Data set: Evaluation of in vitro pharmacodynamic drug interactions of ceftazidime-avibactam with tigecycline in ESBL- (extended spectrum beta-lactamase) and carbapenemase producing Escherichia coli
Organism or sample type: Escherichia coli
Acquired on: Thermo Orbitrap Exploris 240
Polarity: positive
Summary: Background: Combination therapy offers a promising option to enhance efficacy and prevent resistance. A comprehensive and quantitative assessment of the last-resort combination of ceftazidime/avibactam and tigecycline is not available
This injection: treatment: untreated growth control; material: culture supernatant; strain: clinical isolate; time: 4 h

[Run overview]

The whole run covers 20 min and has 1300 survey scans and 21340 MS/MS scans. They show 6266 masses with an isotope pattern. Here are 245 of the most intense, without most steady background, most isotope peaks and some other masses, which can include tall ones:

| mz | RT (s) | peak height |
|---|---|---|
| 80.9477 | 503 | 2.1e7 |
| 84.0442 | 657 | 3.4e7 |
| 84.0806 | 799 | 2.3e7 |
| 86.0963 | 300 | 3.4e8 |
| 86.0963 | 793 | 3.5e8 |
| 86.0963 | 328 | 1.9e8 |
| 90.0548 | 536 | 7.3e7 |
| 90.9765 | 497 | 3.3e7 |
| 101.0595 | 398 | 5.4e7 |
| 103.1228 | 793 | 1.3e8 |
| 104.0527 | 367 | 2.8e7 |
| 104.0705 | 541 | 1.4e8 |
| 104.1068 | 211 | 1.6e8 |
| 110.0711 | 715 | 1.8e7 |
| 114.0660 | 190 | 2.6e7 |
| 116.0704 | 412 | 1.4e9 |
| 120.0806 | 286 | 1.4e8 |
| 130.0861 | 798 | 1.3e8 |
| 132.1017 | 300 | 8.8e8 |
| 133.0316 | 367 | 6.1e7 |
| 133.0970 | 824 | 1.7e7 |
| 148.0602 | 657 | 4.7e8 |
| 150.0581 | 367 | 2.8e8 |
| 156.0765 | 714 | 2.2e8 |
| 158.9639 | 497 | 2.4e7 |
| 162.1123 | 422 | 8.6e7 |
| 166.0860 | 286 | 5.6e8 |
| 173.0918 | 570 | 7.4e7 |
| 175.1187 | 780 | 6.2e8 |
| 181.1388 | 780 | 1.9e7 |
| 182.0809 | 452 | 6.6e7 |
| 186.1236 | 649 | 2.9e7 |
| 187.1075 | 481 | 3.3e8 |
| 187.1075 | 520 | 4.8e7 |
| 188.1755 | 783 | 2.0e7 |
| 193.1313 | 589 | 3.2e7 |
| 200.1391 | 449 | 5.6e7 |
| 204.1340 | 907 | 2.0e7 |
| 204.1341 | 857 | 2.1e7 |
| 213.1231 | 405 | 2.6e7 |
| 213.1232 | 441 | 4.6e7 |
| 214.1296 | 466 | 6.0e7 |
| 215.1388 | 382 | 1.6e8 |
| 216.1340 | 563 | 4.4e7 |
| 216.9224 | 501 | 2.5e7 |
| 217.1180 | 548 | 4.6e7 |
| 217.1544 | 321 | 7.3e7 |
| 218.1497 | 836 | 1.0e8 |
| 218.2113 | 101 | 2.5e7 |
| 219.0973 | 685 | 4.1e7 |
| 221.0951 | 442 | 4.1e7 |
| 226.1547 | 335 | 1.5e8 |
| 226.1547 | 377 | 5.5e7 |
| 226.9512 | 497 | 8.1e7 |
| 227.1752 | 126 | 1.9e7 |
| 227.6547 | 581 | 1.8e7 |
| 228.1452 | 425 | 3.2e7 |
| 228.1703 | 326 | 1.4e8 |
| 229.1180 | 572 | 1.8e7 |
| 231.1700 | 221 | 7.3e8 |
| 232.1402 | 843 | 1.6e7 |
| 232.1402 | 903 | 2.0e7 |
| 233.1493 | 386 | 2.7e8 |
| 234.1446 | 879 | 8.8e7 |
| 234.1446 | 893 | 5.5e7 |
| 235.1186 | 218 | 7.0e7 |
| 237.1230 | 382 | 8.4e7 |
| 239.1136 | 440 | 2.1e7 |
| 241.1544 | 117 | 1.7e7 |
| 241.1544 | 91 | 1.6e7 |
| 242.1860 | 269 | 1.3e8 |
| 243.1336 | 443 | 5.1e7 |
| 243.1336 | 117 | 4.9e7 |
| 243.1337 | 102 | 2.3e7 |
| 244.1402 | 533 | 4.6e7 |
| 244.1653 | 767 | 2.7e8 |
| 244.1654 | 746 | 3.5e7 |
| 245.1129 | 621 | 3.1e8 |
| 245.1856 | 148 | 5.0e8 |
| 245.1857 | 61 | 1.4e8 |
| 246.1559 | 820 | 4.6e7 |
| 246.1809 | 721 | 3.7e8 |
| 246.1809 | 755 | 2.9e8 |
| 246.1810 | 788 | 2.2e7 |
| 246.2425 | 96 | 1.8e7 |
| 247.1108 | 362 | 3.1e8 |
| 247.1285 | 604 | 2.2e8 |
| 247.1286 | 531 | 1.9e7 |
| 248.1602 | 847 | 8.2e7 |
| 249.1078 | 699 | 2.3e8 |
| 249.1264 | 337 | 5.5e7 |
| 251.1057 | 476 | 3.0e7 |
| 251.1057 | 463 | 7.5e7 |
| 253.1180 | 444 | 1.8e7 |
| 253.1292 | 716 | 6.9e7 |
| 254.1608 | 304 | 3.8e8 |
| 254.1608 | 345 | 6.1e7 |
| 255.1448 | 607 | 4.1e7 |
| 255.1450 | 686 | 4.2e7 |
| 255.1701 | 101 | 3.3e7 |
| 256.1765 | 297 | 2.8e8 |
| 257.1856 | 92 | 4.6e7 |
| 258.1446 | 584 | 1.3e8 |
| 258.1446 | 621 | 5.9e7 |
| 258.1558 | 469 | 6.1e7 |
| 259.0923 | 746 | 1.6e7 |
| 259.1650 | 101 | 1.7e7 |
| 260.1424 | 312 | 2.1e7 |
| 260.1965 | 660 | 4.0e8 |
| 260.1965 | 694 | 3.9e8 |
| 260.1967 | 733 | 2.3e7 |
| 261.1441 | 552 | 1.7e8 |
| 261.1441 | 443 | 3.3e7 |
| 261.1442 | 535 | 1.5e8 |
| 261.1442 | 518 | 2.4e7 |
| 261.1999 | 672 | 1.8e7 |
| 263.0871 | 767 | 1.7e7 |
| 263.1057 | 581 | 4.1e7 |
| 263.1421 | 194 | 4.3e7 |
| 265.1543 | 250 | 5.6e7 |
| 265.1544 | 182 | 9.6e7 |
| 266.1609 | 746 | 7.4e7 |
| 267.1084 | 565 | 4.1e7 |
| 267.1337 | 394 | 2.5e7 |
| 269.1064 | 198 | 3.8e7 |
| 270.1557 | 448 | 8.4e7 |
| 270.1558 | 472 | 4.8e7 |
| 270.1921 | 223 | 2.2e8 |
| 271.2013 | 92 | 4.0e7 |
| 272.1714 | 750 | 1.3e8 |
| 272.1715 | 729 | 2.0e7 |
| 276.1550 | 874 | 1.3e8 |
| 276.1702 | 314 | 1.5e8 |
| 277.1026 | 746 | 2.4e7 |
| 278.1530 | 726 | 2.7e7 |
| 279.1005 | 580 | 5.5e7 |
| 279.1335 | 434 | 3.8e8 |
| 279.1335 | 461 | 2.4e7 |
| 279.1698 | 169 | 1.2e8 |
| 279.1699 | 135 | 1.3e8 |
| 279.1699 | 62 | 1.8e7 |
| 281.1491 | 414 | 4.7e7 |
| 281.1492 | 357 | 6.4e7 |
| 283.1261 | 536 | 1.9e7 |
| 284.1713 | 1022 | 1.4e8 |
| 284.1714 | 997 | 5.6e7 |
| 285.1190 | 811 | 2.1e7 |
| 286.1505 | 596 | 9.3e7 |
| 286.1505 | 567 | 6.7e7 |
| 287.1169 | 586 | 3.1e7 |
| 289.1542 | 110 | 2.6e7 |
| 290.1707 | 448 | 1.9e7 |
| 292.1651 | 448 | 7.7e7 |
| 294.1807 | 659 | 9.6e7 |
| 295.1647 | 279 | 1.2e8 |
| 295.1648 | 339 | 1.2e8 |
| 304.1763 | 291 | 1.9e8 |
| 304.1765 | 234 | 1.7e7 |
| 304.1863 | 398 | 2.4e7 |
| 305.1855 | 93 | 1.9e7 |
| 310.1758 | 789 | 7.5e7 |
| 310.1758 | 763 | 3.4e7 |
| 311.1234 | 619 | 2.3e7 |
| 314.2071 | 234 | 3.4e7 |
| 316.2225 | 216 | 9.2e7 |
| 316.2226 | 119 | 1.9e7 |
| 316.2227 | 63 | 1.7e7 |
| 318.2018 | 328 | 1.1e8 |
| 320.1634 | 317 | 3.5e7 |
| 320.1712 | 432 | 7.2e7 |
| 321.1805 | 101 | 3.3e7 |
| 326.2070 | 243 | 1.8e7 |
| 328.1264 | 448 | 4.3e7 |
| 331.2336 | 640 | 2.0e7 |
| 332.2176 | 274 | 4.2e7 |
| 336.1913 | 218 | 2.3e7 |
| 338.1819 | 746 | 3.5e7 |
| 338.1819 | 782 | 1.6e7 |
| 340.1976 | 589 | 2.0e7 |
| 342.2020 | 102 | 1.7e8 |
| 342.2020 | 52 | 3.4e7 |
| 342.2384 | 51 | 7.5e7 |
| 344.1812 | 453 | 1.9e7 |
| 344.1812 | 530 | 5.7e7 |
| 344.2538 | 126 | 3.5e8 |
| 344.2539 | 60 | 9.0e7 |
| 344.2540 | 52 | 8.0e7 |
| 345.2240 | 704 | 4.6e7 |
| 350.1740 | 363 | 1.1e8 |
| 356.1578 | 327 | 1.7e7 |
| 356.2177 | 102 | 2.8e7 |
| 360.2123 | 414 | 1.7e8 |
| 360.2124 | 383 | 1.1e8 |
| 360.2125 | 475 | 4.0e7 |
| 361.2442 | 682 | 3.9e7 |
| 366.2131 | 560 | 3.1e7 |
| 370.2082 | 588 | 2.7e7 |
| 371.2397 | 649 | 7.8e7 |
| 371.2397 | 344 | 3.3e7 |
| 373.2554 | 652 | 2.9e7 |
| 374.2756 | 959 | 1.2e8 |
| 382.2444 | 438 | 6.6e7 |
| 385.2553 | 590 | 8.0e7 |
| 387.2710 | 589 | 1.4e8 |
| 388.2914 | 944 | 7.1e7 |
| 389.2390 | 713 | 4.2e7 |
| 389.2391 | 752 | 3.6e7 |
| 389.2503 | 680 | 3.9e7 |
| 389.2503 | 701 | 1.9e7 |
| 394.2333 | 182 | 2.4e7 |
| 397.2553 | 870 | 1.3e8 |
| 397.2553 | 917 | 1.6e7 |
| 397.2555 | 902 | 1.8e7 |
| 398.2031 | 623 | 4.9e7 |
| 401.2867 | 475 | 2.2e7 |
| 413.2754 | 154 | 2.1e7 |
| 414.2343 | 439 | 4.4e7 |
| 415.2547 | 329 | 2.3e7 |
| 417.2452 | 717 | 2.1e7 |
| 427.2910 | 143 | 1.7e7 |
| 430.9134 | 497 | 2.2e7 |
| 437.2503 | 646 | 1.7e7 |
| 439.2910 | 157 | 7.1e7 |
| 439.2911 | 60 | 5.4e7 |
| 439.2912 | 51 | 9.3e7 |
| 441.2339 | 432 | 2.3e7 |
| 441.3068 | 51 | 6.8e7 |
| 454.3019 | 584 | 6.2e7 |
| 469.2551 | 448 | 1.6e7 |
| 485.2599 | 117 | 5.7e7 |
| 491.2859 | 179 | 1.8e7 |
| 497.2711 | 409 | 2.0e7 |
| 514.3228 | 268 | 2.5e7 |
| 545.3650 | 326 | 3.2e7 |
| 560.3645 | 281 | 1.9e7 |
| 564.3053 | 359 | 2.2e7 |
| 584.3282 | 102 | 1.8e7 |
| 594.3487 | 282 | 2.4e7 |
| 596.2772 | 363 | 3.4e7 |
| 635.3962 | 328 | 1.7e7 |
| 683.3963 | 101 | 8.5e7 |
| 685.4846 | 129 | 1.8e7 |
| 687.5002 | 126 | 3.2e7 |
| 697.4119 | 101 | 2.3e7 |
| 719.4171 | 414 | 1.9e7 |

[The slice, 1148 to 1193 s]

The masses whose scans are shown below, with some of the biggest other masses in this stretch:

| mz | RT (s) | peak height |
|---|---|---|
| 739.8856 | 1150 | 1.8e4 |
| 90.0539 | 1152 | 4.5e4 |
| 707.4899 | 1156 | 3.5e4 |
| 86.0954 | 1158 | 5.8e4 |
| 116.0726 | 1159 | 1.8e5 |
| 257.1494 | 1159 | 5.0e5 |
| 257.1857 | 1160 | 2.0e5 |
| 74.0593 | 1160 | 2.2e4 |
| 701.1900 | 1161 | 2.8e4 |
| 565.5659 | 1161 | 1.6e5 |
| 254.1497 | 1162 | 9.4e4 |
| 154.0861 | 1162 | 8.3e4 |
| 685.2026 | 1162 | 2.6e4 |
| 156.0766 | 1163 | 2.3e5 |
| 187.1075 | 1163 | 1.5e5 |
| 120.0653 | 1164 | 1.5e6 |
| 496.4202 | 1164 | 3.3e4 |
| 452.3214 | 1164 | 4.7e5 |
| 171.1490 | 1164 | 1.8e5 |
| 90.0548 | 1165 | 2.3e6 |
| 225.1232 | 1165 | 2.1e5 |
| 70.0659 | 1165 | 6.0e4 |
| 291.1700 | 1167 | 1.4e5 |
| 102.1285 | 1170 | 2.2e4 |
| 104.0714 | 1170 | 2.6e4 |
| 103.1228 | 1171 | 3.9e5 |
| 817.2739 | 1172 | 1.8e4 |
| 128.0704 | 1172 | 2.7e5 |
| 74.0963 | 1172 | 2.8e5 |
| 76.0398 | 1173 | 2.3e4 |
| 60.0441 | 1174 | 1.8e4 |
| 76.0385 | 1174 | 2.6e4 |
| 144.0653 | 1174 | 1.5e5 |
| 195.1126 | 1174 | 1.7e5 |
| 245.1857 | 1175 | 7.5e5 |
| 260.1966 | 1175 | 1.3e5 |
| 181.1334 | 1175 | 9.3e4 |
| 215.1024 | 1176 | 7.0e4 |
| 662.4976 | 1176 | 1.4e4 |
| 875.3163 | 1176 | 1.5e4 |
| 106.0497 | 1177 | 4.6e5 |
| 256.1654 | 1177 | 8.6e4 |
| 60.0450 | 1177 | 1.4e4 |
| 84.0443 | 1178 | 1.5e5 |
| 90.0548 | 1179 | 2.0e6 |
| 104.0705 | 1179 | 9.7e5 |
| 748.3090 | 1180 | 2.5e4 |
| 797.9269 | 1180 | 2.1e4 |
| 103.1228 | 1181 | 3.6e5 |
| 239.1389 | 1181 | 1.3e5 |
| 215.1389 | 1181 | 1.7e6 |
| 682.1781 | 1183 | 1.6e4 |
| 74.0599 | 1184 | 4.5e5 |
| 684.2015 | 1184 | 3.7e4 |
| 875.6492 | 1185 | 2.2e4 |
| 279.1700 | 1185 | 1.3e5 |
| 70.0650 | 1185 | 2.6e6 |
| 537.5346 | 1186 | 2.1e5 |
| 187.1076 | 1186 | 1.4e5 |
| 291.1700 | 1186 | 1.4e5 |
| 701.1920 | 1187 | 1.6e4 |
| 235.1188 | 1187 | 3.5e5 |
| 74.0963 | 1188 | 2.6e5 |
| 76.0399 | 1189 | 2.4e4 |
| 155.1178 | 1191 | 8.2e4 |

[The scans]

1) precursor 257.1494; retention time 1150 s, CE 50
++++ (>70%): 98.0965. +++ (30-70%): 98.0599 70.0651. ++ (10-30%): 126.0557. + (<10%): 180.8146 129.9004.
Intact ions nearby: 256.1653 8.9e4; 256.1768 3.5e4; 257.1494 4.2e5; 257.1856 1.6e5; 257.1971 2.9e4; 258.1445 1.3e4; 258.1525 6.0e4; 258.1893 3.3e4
Likely formula C12H20N2O4 ([M+H]+, ion C12H21N2O4+). Class: Carboxylic acids and derivatives.
Candidates for C12H20N2O4 [M+H]+, with the chance of each: CCC(C)C(NC(=O)CN1CCCC1=O)C(=O)O 0.10; CC(C)CC(NC(=O)C1CCCN1C=O)C(=O)O (in silico) 0.06; CCC(C)C(NC(=O)C1CCCN1C=O)C(=O)O (in silico) 0.05; CC(C)CC(NC(=O)CN1CCCC1=O)C(=O)O 0.03; not listed 0.76
Peak formulas, by exact mass: m/z 126.0557 C6H8NO2+; m/z 98.0965 C6H12N+; m/z 98.0599 C5H8NO+; m/z 70.0651 C4H8N+

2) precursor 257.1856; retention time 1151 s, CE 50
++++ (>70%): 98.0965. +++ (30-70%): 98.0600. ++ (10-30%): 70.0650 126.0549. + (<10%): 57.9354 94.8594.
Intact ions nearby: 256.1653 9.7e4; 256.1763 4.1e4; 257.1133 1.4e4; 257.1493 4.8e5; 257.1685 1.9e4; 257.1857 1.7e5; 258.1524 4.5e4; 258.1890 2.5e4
Tentative composition C13H25N2O3+. The spectrum may be mixed.
Peak formulas, by exact mass: m/z 126.0549 C6H8NO2+; m/z 98.0965 C6H12N+; m/z 98.0600 C5H8NO+; m/z 70.0650 C4H8N+

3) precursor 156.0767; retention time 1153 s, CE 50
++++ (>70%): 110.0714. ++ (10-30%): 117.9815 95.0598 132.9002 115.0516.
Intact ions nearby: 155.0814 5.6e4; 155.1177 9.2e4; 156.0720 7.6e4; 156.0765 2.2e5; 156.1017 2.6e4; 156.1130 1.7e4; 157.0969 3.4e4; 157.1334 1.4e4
Likely formula C6H9N3O2 ([M+H]+, ion C6H10N3O2+).
Candidates for C6H9N3O2 [M+H]+, with the chance of each: histidine, NC(Cc1c[nH]cn1)C(=O)O 0.37; 3-Imidazolyl-alanine, NC(Cc1ncc[nH]1)C(=O)O 0.04; not listed 0.59
Peak formulas, by exact mass: m/z 110.0714 C5H8N3+ (loss of CH2O2); m/z 95.0598 C5H7N2+ (loss of CH3NO2)

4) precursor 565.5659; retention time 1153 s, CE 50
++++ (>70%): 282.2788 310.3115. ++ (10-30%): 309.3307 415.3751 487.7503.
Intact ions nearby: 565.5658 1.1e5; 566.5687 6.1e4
The ion is C36H73N2O2+.

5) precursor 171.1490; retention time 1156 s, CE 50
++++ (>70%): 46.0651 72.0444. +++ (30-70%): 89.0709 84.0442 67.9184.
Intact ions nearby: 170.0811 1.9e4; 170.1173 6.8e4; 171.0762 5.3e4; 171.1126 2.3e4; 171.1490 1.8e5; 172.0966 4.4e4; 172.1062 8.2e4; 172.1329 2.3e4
Likely formula C9H18N2O ([M+H]+, ion C9H19N2O+). Class: Organic carbonic acids and derivatives.
Peak formulas, by exact mass: m/z 89.0709 C3H9N2O+ (loss of C6H10); m/z 84.0442 C4H6NO+ (loss of C5H13N); m/z 72.0444 C3H6NO+ (loss of C6H13N); m/z 46.0651 C2H8N+

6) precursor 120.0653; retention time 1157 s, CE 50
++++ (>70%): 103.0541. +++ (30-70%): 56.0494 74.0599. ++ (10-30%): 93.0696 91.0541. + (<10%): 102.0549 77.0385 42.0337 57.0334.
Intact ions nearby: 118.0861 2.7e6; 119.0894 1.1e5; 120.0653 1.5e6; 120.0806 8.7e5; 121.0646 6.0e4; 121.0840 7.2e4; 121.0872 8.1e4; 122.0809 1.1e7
The ion is C4H10NO3+.

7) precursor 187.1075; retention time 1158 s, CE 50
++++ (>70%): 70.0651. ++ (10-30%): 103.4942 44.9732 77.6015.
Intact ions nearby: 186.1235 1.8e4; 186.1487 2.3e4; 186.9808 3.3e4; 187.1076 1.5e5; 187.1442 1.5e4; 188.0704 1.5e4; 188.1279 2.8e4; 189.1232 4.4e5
Likely formula C8H14N2O3 ([M+H]+, ion C8H15N2O3+). Class: Carboxylic acids and derivatives. This scan alone may not settle the call.
Candidates for C8H14N2O3 [M+H]+, with the chance of each: Alanyl-proline, CC(N)C(=O)N1CCCC1C(=O)O 0.29; Methyl prolylglycinate, COC(=O)CNC(=O)C1CCCN1 0.04; not listed 0.67
Peak formulas, by exact mass: m/z 70.0651 C4H8N+

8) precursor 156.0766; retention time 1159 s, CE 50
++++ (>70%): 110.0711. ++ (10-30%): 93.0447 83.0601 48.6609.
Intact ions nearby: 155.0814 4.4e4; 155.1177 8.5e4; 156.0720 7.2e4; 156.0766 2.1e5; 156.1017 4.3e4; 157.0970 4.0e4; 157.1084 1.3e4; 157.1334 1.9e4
[M+H]+ of C6H9N3O2, probably histidine, NC(Cc1c[nH]cn1)C(=O)O. Class: Carboxylic acids and derivatives.
Candidates for C6H9N3O2 [M+H]+, with the chance of each: histidine, NC(Cc1c[nH]cn1)C(=O)O 0.78; not listed 0.22
Peak formulas, by exact mass: m/z 110.0711 C5H8N3+ histidine immonium; m/z 93.0447 C5H5N2+ (loss of CH5NO2); m/z 83.0601 C4H7N2+ (*Cc1c[nH]cn1)

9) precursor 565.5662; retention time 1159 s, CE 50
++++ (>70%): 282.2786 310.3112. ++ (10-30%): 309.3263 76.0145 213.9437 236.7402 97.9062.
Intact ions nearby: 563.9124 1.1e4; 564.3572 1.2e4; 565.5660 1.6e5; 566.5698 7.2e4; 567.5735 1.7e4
Likely formula C36H72N2O2 ([M+H]+, ion C36H73N2O2+).

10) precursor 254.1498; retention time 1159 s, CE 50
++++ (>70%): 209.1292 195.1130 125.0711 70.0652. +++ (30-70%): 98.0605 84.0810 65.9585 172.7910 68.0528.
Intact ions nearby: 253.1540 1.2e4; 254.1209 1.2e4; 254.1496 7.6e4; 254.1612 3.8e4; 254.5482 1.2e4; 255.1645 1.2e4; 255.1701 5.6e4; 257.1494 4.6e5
The ion is C12H20N3O3+. Class: Carboxylic acids and derivatives.
Peak formulas, by exact mass: m/z 209.1292 C11H17N2O2+ (loss of CH3NO); m/z 195.1130 C10H15N2O2+ (loss of C2H5NO); m/z 125.0711 C6H9N2O+; m/z 98.0605 C5H8NO+; m/z 84.0810 C5H10N+; m/z 70.0652 C4H8N+

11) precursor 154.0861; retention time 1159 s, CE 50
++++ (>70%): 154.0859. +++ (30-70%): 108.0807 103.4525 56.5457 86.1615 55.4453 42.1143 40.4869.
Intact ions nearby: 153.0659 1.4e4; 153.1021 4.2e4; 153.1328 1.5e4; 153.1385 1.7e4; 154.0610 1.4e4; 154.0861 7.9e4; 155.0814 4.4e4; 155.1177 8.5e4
The ion is C8H12NO2+. This scan alone may not settle the call. Much of the strong signal is not assigned to this ion.

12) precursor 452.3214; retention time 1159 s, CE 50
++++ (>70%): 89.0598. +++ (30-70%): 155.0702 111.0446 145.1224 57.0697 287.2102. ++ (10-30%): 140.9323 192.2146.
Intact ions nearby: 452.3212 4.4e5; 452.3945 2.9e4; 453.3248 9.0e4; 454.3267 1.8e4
Likely Bis[2-(2-butoxyethoxy)ethyl] hexandioate, CCCCOCCOCCOC(=O)CCCCC(=O)OCCOCCOCCCC or a close isomer (C22H42O8, [M+NH4]+).
Candidates for C22H42O8 [M+NH4]+, with the chance of each: Bis[2-(2-butoxyethoxy)ethyl] hexandioate, CCCCOCCOCCOC(=O)CCCCC(=O)OCCOCCOCCCC 0.43; not listed 0.57
Peak formulas, by exact mass: m/z 155.0702 C8H11O3+; m/z 145.1224 C8H17O2+; m/z 111.0446 C6H7O2+; m/z 89.0598 C4H9O2+; m/z 57.0697 C4H9+

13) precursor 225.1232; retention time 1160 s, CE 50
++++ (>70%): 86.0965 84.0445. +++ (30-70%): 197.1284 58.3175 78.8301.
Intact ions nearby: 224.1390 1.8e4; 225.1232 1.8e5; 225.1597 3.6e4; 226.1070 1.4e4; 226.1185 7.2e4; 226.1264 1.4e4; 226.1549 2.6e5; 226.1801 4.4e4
The ion is C11H17N2O3+. Class: Carboxylic acids and derivatives.
Candidates, with the chance of each: Pyroglutamylleucine, CC(C)CC(NC(=O)C1CCC(=O)N1)C(=O)O as [M+H-H2O]+ 0.14; CC(C)CC1NC(=O)C(CCC(=O)O)NC1=O as [M+H-H2O]+ 0.13; CC(C)CC1NC(=O)C2CC(=O)CN2C1=O as [M+H]+ (in silico) 0.03; not listed 0.70
Peak formulas, by exact mass: m/z 197.1284 C10H17N2O2+ (loss of CO); m/z 86.0965 C5H12N+; m/z 84.0445 C4H6NO+

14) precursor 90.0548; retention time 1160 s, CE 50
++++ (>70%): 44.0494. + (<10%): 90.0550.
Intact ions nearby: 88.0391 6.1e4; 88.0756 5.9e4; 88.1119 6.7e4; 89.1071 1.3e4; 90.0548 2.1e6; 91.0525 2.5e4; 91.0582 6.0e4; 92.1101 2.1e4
Likely formula C3H7NO2 ([M+H]+, ion C3H8NO2+). This scan alone may not settle the call.
Candidates for C3H7NO2 [M+H]+, with the chance of each: Alanine, CC(N)C(=O)O 0.28; not listed 0.72
Peak formulas, by exact mass: m/z 90.0550 precursor; m/z 44.0494 C2H6N+ (loss of CH2O2)

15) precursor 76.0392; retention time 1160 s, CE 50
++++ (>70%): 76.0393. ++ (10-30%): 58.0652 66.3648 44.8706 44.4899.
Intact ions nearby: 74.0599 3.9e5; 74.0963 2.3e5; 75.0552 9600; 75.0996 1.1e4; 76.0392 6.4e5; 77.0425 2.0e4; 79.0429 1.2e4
Tentative composition C2H6NO2+. This scan alone may not settle the call. Much of the strong signal is not assigned to this ion.

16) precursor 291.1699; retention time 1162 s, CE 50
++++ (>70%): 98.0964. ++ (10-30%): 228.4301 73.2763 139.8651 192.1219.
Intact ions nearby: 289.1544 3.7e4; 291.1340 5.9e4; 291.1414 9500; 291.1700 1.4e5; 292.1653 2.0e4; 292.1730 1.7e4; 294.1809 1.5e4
Likely formula C16H22N2O3 ([M+H]+, ion C16H23N2O3+).
Candidates for C16H22N2O3 [M+H]+, with the chance of each: ethyl piperidinoacetylaminobenzoate, CCOC(=O)c1ccc(NC(=O)CN2CCCCC2)cc1 0.48; not listed 0.52
Peak formulas, by exact mass: m/z 98.0964 C6H12N+

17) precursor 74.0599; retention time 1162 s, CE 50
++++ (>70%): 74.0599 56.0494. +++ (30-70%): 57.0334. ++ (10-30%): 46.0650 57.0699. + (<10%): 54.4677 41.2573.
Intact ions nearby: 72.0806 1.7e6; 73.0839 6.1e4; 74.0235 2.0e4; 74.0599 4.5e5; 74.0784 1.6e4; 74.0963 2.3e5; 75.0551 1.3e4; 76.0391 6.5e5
Likely formula C3H7NO ([M+H]+, ion C3H8NO+).
Candidates for C3H7NO [M+H]+, with the chance of each: Aminoacetone, CC(=O)CN 0.39; Propanamide, CCC(N)=O 0.09; 2-aminoprop-2-en-1-ol, C=C(N)CO 0.03; not listed 0.49
Peak formulas, by exact mass: m/z 74.0599 precursor; m/z 57.0334 C3H5O+ (loss of NH3); m/z 56.0494 C3H6N+ (loss of H2O); m/z 46.0650 C2H8N+ (loss of CO)

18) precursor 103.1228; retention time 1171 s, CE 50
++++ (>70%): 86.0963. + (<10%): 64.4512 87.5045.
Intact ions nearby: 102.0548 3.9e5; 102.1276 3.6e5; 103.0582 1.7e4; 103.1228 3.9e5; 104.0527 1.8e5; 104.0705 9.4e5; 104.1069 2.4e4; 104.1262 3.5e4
[M+H]+ of C5H14N2, probably Cadaverine, NCCCCCN. Class: Organonitrogen compounds. This scan alone may not settle the call.
Candidates for C5H14N2 [M+H]+, with the chance of each: Cadaverine, NCCCCCN 0.85; not listed 0.15
Peak formulas, by exact mass: m/z 86.0963 C5H12N+ (loss of NH3)

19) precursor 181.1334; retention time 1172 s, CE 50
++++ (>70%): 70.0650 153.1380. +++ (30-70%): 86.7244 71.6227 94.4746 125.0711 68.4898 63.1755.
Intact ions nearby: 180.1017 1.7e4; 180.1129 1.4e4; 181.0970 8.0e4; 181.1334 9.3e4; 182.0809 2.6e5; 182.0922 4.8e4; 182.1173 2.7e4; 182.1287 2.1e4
The ion is C10H17N2O+. Much of the strong signal is not assigned to this ion.

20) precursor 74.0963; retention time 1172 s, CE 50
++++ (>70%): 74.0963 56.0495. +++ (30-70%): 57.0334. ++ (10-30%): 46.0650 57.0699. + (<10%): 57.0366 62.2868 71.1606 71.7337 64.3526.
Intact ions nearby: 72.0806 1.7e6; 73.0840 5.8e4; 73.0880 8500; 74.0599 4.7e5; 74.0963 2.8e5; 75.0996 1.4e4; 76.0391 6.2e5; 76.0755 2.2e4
Likely formula C4H11N ([M+H]+, ion C4H12N+). The spectrum may be mixed.

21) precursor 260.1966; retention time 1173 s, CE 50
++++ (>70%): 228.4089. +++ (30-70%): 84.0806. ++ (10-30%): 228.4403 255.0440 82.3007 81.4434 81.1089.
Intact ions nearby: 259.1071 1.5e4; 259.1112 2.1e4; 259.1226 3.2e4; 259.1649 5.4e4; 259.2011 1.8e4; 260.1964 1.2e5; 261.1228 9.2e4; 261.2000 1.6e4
Tentative composition C12H26N3O3+. Much of the strong signal is not assigned to this ion.

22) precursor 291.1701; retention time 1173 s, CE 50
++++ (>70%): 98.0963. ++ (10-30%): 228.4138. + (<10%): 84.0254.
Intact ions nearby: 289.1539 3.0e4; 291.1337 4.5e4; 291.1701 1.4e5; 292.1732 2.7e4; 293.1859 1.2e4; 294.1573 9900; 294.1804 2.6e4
Likely formula C16H22N2O3 ([M+H]+, ion C16H23N2O3+). This scan alone may not settle the call.
Candidates for C16H22N2O3 [M+H]+, with the chance of each: ethyl piperidinoacetylaminobenzoate, CCOC(=O)c1ccc(NC(=O)CN2CCCCC2)cc1 0.41; not listed 0.59
Peak formulas, by exact mass: m/z 98.0963 C6H12N+

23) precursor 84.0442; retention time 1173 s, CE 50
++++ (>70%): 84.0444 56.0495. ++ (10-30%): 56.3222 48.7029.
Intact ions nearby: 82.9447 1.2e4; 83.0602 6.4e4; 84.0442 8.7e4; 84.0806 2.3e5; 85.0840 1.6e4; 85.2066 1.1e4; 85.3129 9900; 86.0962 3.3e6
The ion is C4H6NO+. This scan alone may not settle the call. The spectrum may be mixed.
Peak formulas, by exact mass: m/z 84.0444 precursor; m/z 56.0495 C3H6N+ (loss of CO)

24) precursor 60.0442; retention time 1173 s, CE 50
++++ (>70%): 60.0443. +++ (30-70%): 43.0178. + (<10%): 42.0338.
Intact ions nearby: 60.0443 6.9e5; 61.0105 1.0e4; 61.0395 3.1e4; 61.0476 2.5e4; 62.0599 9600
The ion is C2H6NO+.
Candidates for C2H5NO [M+H]+, with the chance of each: N-Methylformamide, CNC=O 0.05; Acetamide, CC(N)=O 0.04; Aminoacetaldehyde, NCC=O 0.04; not listed 0.87
Peak formulas, by exact mass: m/z 60.0443 precursor; m/z 43.0178 C2H3O+ (loss of NH3); m/z 42.0338 C2H4N+ (loss of H2O)

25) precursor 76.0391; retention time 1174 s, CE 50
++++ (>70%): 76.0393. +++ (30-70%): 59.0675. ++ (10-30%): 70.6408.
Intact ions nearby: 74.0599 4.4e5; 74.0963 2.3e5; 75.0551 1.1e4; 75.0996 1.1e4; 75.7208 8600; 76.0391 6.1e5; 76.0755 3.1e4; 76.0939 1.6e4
Tentative composition C2H6NO2+. This scan alone may not settle the call.

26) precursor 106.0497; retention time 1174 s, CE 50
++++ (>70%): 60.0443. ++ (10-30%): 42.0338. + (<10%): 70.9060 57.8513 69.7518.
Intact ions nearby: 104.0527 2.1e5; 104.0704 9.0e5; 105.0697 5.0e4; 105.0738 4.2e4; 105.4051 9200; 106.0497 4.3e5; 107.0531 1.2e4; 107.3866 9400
Likely formula C3H7NO3 ([M+H]+, ion C3H8NO3+). Class: Carboxylic acids and derivatives.
Candidates for C3H7NO3 [M+H]+, with the chance of each: SERINE, NC(CO)C(=O)O 0.34; not listed 0.66
Peak formulas, by exact mass: m/z 60.0443 C2H6NO+ (loss of CH2O2); m/z 42.0338 C2H4N+ (loss of CH2O2 + H2O)

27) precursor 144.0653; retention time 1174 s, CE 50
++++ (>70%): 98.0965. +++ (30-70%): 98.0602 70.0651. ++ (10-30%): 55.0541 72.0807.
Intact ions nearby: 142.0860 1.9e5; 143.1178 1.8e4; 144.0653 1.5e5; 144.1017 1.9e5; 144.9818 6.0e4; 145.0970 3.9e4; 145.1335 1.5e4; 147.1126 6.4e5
Likely formula C6H9NO3 ([M+H]+, ion C6H10NO3+). The spectrum may be mixed.
Peak formulas, by exact mass: m/z 98.0602 C5H8NO+ (loss of CH2O2); m/z 72.0807 C4H10N+ (loss of C2O3); m/z 70.0651 C4H8N+ (loss of C2H2O3); m/z 55.0541 C4H7+ (loss of C2H3NO3)

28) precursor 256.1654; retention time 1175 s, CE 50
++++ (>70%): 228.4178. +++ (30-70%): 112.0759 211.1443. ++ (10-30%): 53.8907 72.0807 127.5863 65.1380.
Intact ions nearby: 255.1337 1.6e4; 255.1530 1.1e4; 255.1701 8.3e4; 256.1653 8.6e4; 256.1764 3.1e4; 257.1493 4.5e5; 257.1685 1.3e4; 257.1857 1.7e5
Tentative composition C12H22N3O3+. Much of the strong signal is not assigned to this ion.

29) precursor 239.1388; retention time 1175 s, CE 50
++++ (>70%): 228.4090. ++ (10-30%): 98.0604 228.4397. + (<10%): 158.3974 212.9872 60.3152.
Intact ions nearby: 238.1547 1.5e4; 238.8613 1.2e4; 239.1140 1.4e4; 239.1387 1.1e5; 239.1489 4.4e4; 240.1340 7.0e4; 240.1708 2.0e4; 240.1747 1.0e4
The ion is C12H19N2O3+. This scan alone may not settle the call. Much of the strong signal is not assigned to this ion.

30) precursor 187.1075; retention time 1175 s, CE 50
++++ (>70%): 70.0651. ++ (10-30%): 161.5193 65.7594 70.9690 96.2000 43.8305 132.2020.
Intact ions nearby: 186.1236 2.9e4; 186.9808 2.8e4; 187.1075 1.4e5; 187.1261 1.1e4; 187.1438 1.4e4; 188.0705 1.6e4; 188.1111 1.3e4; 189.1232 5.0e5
The ion is C8H15N2O3+. This scan alone may not settle the call. Much of the strong signal is not assigned to this ion.

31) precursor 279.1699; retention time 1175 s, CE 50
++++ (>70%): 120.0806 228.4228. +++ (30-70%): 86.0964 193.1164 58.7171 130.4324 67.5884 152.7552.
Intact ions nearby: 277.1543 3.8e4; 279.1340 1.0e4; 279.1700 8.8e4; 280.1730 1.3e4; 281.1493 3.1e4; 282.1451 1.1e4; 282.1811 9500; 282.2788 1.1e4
Tentative composition C15H23N2O3+. Much of the strong signal is not assigned to this ion.

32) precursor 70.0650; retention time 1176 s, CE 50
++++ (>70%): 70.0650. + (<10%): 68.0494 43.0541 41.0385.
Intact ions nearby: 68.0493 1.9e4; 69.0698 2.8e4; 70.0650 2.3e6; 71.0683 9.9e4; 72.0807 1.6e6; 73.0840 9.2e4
The ion is C4H8N+. May be an in-source fragment.
Peak formulas, by exact mass: m/z 70.0650 precursor; m/z 43.0541 C3H7+ (loss of HCN); m/z 41.0385 C3H5+ (loss of CH3N)

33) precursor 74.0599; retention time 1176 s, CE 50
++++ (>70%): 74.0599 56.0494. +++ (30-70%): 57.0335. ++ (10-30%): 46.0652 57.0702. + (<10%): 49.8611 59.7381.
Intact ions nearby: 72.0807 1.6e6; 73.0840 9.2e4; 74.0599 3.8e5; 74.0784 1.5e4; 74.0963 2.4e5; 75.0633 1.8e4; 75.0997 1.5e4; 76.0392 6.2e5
Likely formula C3H7NO ([M+H]+, ion C3H8NO+).
Candidates for C3H7NO [M+H]+, with the chance of each: Aminoacetone, CC(=O)CN 0.39; Propanamide, CCC(N)=O 0.09; 2-aminoprop-2-en-1-ol, C=C(N)CO 0.03; not listed 0.49
Peak formulas, by exact mass: m/z 74.0599 precursor; m/z 57.0335 C3H5O+ (loss of NH3); m/z 56.0494 C3H6N+ (loss of H2O); m/z 46.0652 C2H8N+ (loss of CO)

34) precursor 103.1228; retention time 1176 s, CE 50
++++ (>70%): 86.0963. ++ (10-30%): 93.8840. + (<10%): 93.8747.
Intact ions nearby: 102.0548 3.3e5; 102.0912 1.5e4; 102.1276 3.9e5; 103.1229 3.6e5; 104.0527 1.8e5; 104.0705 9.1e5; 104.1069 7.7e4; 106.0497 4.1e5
Likely formula C5H14N2 ([M+H]+, ion C5H15N2+). Class: Organonitrogen compounds.
Peak formulas, by exact mass: m/z 86.0963 C5H12N+ (loss of NH3)

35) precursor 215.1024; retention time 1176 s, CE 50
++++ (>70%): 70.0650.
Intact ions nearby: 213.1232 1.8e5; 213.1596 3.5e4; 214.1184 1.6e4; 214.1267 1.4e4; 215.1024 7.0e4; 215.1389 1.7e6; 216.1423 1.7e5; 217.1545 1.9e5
Likely formula C9H14N2O4 ([M+H]+, ion C9H15N2O4+). Class: Carboxylic acids and derivatives. The spectrum may be mixed.
Peak formulas, by exact mass: m/z 70.0650 C4H8N+

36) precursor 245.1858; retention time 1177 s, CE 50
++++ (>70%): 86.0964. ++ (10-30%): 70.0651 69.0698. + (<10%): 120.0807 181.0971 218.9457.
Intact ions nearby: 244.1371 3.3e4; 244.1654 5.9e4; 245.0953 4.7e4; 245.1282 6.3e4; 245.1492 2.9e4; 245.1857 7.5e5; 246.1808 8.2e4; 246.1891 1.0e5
[M+H]+ of C12H24N2O3; a weak lead is H-Leu-Ile-OH, CCC(C)C(NC(=O)C(N)CC(C)C)C(=O)O or something close to it. Class: Carboxylic acids and derivatives.
Peak formulas, by exact mass: m/z 120.0807 C8H10N+; m/z 86.0964 C5H12N+; m/z 70.0651 C4H8N+; m/z 69.0698 C5H9+

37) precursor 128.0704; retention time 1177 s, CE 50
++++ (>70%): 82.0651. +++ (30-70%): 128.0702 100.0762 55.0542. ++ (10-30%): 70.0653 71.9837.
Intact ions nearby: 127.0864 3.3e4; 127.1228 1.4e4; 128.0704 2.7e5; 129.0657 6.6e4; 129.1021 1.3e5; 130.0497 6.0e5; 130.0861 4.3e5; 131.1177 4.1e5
Likely formula C6H9NO2 ([M+H]+, ion C6H10NO2+).
Peak formulas, by exact mass: m/z 128.0702 precursor; m/z 100.0762 C5H10NO+ (loss of CO); m/z 82.0651 C5H8N+ (loss of CH2O2); m/z 70.0653 C4H8N+ (loss of C2H2O2); m/z 55.0542 C4H7+ (loss of C2H3NO2)

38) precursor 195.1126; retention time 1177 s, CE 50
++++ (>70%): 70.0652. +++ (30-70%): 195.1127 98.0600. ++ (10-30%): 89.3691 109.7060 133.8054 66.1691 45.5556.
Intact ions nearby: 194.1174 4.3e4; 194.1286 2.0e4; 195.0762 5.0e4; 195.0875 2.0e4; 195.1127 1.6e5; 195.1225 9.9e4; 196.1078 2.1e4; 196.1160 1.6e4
[M+H]+ of C10H14N2O2; a weak lead is O=C1C2CCCN2C(=O)C2CCCN12 or something close to it. The spectrum may be mixed.
Candidates for C10H14N2O2 [M+H]+, with the chance of each: O=C1C2CCCN2C(=O)C2CCCN12 0.29; not listed 0.71
Peak formulas, by exact mass: m/z 195.1127 precursor; m/z 98.0600 C5H8NO+ (loss of C5H7NO); m/z 70.0652 C4H8N+

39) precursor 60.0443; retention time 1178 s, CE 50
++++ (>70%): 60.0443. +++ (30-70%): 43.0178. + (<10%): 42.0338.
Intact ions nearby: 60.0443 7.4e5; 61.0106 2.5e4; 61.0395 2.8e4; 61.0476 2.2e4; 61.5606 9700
The ion is C2H6NO+. Class: Carboximidic acids and derivatives. May be an in-source fragment.
Peak formulas, by exact mass: m/z 60.0443 precursor; m/z 43.0178 C2H3O+ (loss of NH3); m/z 42.0338 C2H4N+ (loss of H2O)

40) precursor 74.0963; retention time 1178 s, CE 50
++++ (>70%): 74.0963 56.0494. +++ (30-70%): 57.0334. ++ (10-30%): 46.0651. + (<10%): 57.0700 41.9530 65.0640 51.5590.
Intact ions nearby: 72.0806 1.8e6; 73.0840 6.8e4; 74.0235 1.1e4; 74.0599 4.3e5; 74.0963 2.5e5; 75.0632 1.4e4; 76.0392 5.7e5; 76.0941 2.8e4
Likely formula C4H11N ([M+H]+, ion C4H12N+). The spectrum may be mixed.

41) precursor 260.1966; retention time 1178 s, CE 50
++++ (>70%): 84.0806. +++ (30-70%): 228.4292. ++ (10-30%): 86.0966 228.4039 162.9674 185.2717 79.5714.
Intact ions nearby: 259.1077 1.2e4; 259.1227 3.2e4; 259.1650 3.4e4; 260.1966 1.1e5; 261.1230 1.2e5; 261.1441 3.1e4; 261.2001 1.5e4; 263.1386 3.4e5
The ion is C12H26N3O3+. Class: Carboxylic acids and derivatives.
Candidates for C12H25N3O3 [M+H]+, with the chance of each: H-Lys-Leu-OH, CC(C)CC(NC(=O)C(N)CCCCN)C(=O)O 0.10; not listed 0.90
Peak formulas, by exact mass: m/z 86.0966 C5H12N+; m/z 84.0806 C5H10N+

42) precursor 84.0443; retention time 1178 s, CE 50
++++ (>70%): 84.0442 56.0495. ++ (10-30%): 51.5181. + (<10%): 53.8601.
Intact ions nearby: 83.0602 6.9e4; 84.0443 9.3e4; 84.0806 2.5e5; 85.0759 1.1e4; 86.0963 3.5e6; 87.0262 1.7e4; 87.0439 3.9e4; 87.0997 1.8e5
The ion is C4H6NO+. This scan alone may not settle the call. The spectrum may be mixed.
Peak formulas, by exact mass: m/z 84.0442 precursor; m/z 56.0495 C3H6N+ (loss of CO)

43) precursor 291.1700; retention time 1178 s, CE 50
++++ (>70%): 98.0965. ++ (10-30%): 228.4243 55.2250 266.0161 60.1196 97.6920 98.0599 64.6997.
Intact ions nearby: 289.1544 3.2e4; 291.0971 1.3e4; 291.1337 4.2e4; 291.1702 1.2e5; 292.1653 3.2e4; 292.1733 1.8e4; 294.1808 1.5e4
Likely formula C16H22N2O3 ([M+H]+, ion C16H23N2O3+).
Candidates for C16H22N2O3 [M+H]+, with the chance of each: ethyl piperidinoacetylaminobenzoate, CCOC(=O)c1ccc(NC(=O)CN2CCCCC2)cc1 0.48; not listed 0.52
Peak formulas, by exact mass: m/z 98.0965 C6H12N+; m/z 98.0599 C5H8NO+

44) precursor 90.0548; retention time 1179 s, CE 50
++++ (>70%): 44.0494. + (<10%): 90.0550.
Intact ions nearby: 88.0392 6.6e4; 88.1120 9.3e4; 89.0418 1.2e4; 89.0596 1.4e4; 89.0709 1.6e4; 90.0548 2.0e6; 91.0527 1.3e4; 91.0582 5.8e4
Likely formula C3H7NO2 ([M+H]+, ion C3H8NO2+).
Candidates for C3H7NO2 [M+H]+, with the chance of each: Alanine, CC(N)C(=O)O 0.34; not listed 0.66
Peak formulas, by exact mass: m/z 90.0550 precursor; m/z 44.0494 C2H6N+ (loss of CH2O2)

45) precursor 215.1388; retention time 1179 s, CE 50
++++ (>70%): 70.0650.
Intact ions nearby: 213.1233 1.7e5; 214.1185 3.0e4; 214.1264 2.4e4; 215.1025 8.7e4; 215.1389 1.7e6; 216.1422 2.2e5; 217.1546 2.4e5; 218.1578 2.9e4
Likely H-Pro-Val-OH, CC(C)C(NC(=O)C1CCCN1)C(=O)O or a close isomer (C10H18N2O3, [M+H]+). Class: Carboxylic acids and derivatives.
Peak formulas, by exact mass: m/z 70.0650 C4H8N+

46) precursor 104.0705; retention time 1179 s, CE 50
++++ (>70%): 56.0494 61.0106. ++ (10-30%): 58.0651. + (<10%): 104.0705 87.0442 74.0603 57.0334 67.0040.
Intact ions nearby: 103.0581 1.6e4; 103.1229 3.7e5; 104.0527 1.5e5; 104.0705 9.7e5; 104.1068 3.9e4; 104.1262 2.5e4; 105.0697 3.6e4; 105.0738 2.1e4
Likely formula C4H9NO2 ([M+H]+, ion C4H10NO2+).
Candidates for C4H9NO2 [M+H]+, with the chance of each: (3-aminooxetan-3-yl)methanol, NC1(CO)COC1 0.11; not listed 0.89
Peak formulas, by exact mass: m/z 104.0705 precursor; m/z 87.0442 C4H7O2+ (loss of NH3); m/z 74.0603 C3H8NO+ (loss of CH2O); m/z 58.0651 C3H8N+ (loss of CH2O2); m/z 57.0334 C3H5O+ (loss of CH5NO); m/z 56.0494 C3H6N+ (loss of CH4O2)

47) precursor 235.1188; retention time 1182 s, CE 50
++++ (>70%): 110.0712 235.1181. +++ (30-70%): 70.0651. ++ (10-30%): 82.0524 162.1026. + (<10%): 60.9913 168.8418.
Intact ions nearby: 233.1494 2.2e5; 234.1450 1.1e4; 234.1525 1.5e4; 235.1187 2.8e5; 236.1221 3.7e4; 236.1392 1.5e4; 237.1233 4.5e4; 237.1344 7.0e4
The ion is C11H15N4O2+. Class: Carboxylic acids and derivatives.
Peak formulas, by exact mass: m/z 235.1181 precursor; m/z 162.1026 C9H12N3+ (loss of C2H3NO2); m/z 110.0712 C5H8N3+; m/z 70.0651 C4H8N+

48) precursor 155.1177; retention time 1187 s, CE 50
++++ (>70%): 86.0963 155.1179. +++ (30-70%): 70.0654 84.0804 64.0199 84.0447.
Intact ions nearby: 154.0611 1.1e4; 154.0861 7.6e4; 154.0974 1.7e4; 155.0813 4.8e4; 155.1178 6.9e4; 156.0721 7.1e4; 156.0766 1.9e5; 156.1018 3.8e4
The ion is C8H15N2O+.
Peak formulas, by exact mass: m/z 155.1179 precursor; m/z 86.0963 C5H12N+ (loss of C3H3NO); m/z 84.0804 C5H10N+ (loss of C3H5NO); m/z 84.0447 C4H6NO+ (loss of C4H9N); m/z 70.0654 C4H8N+ (loss of C4H7NO)

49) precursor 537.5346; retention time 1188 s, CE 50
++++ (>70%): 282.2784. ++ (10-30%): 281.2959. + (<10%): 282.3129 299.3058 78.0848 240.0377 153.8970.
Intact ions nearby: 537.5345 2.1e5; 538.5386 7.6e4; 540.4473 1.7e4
Likely formula C34H68N2O2 ([M+H]+, ion C34H69N2O2+). Class: Fatty Acyls.
Candidates for C34H68N2O2 [M+H]+, with the chance of each: N-[2-(hexadecanoylamino)ethyl]hexadecanamide, CCCCCCCCCCCCCCCC(=O)NCCNC(=O)CCCCCCCCCCCCCCC 0.55; 2-hexyl-N-[2-(2-hexyldecanoylamino)ethyl]decanamide, CCCCCCCCC(CCCCCC)C(=O)NCCNC(=O)C(CCCCCC)CCCCCCCC 0.04; not listed 0.41
Peak formulas, by exact mass: m/z 299.3058 C18H39N2O+; m/z 282.2784 C18H36NO+

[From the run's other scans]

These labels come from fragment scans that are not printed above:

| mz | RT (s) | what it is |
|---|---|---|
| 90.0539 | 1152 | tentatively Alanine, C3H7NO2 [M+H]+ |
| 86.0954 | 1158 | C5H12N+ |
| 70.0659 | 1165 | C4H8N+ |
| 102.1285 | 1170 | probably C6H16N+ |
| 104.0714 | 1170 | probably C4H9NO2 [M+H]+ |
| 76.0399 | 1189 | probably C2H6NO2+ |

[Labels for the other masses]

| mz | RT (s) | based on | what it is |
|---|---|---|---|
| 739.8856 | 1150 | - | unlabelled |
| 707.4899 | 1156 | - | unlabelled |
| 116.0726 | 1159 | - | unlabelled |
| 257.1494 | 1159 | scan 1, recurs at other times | probably C12H20N2O4 [M+H]+ (perhaps background, or a peak's tail) |
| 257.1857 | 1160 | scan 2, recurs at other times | tentatively C13H25N2O3+ (the spectrum may be mixed) (perhaps background, or a peak's tail) |
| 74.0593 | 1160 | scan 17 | probably C3H7NO [M+H]+ |
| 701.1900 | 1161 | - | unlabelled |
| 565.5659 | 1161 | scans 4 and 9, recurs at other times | probably C36H72N2O2 [M+H]+ (perhaps background, or a peak's tail) |
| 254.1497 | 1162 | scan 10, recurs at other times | C12H20N3O3+ (perhaps background, or a peak's tail) |
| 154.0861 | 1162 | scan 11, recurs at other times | probably C8H12NO2+ (the spectrum may be mixed) (perhaps background, or a peak's tail) |
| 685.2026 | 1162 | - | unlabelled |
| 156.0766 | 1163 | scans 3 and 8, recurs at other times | likely histidine, C6H9N3O2 [M+H]+ (perhaps background, or a peak's tail) |
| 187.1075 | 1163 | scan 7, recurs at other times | probably C8H14N2O3 [M+H]+ (perhaps background, or a peak's tail) |
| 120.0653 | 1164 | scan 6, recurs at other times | probably C4H10NO3+ (perhaps background, or a peak's tail) |
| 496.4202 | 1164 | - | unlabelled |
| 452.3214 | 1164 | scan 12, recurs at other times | likely Bis[2-(2-butoxyethoxy)ethyl] hexandioate or an isomer, C22H42O8 [M+NH4]+, usually a lab contaminant (perhaps background, or a peak's tail) |
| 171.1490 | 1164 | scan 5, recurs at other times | probably C9H18N2O [M+H]+ (perhaps background, or a peak's tail) |
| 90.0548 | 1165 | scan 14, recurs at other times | probably C3H7NO2 [M+H]+ (perhaps background, or a peak's tail) |
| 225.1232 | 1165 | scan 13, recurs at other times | C11H17N2O3+ (perhaps background, or a peak's tail) |
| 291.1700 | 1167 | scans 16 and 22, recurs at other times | probably C16H22N2O3 [M+H]+ (perhaps background, or a peak's tail) |
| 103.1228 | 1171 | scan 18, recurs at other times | likely Cadaverine, C5H14N2 [M+H]+ (perhaps background, or a peak's tail) |
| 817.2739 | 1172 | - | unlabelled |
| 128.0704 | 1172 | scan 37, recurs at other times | probably C6H9NO2 [M+H]+ (perhaps background, or a peak's tail) |
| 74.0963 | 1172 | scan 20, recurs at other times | probably C4H11N [M+H]+ (the spectrum may be mixed) (perhaps background, or a peak's tail) |
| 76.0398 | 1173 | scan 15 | tentatively C2H6NO2+ (the spectrum may be mixed) |
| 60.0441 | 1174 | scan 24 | C2H6NO+ |
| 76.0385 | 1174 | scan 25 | tentatively C2H6NO2+ |
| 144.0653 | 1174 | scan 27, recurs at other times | probably C6H9NO3 [M+H]+ (the spectrum may be mixed) (perhaps background, or a peak's tail) |
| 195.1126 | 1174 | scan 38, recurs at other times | tentatively O=C1C2CCCN2C(=O)C2CCCN12 or an isomer, C10H14N2O2 [M+H]+ (the spectrum may be mixed) (perhaps background, or a peak's tail) |
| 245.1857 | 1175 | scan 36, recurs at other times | tentatively H-Leu-Ile-OH or an isomer, C12H24N2O3 [M+H]+ (perhaps background, or a peak's tail) |
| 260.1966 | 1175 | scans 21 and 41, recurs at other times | tentatively C12H26N3O3+ (the spectrum may be mixed) (perhaps background, or a peak's tail) |
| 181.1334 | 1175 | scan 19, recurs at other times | probably C10H17N2O+ (the spectrum may be mixed) (perhaps background, or a peak's tail) |
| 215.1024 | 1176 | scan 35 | probably C9H14N2O4 [M+H]+ (the spectrum may be mixed) |
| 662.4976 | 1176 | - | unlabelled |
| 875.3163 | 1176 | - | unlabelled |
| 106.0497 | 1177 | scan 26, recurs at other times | probably C3H7NO3 [M+H]+ (perhaps background, or a peak's tail) |
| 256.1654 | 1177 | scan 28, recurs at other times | tentatively C12H22N3O3+ (the spectrum may be mixed) (perhaps background, or a peak's tail) |
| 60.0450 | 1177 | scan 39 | C2H6NO+ |
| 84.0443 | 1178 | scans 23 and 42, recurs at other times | probably C4H6NO+ (the spectrum may be mixed) (perhaps background, or a peak's tail) |
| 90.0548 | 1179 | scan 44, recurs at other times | probably C3H7NO2 [M+H]+ (perhaps background, or a peak's tail) |
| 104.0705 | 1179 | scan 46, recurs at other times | probably C4H9NO2 [M+H]+ (perhaps background, or a peak's tail) |
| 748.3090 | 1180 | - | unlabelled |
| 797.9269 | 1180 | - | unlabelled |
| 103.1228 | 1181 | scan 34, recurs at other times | probably C5H14N2 [M+H]+ (perhaps background, or a peak's tail) |
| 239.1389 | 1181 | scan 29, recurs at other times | probably C12H19N2O3+ (the spectrum may be mixed) (perhaps background, or a peak's tail) |
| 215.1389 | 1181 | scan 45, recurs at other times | likely H-Pro-Val-OH or an isomer, C10H18N2O3 [M+H]+ (perhaps background, or a peak's tail) |
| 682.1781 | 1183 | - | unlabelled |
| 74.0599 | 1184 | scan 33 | probably C3H7NO [M+H]+ |
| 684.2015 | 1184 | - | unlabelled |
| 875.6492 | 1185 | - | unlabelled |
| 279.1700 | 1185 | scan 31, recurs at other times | tentatively C15H23N2O3+ (the spectrum may be mixed) (perhaps background, or a peak's tail) |
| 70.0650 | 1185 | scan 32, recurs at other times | C4H8N+ (perhaps background, or a peak's tail) |
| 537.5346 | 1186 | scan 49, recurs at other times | probably C34H68N2O2 [M+H]+ (perhaps background, or a peak's tail) |
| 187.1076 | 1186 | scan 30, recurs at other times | probably C8H15N2O3+ (the spectrum may be mixed) (perhaps background, or a peak's tail) |
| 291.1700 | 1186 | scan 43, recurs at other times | probably C16H22N2O3 [M+H]+ (perhaps background, or a peak's tail) |
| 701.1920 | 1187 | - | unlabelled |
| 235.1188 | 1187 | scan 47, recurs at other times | C11H15N4O2+ (perhaps background, or a peak's tail) |
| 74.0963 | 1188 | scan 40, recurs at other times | probably C4H11N [M+H]+ (the spectrum may be mixed) (perhaps background, or a peak's tail) |
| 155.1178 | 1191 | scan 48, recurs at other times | C8H15N2O+ (perhaps background, or a peak's tail) |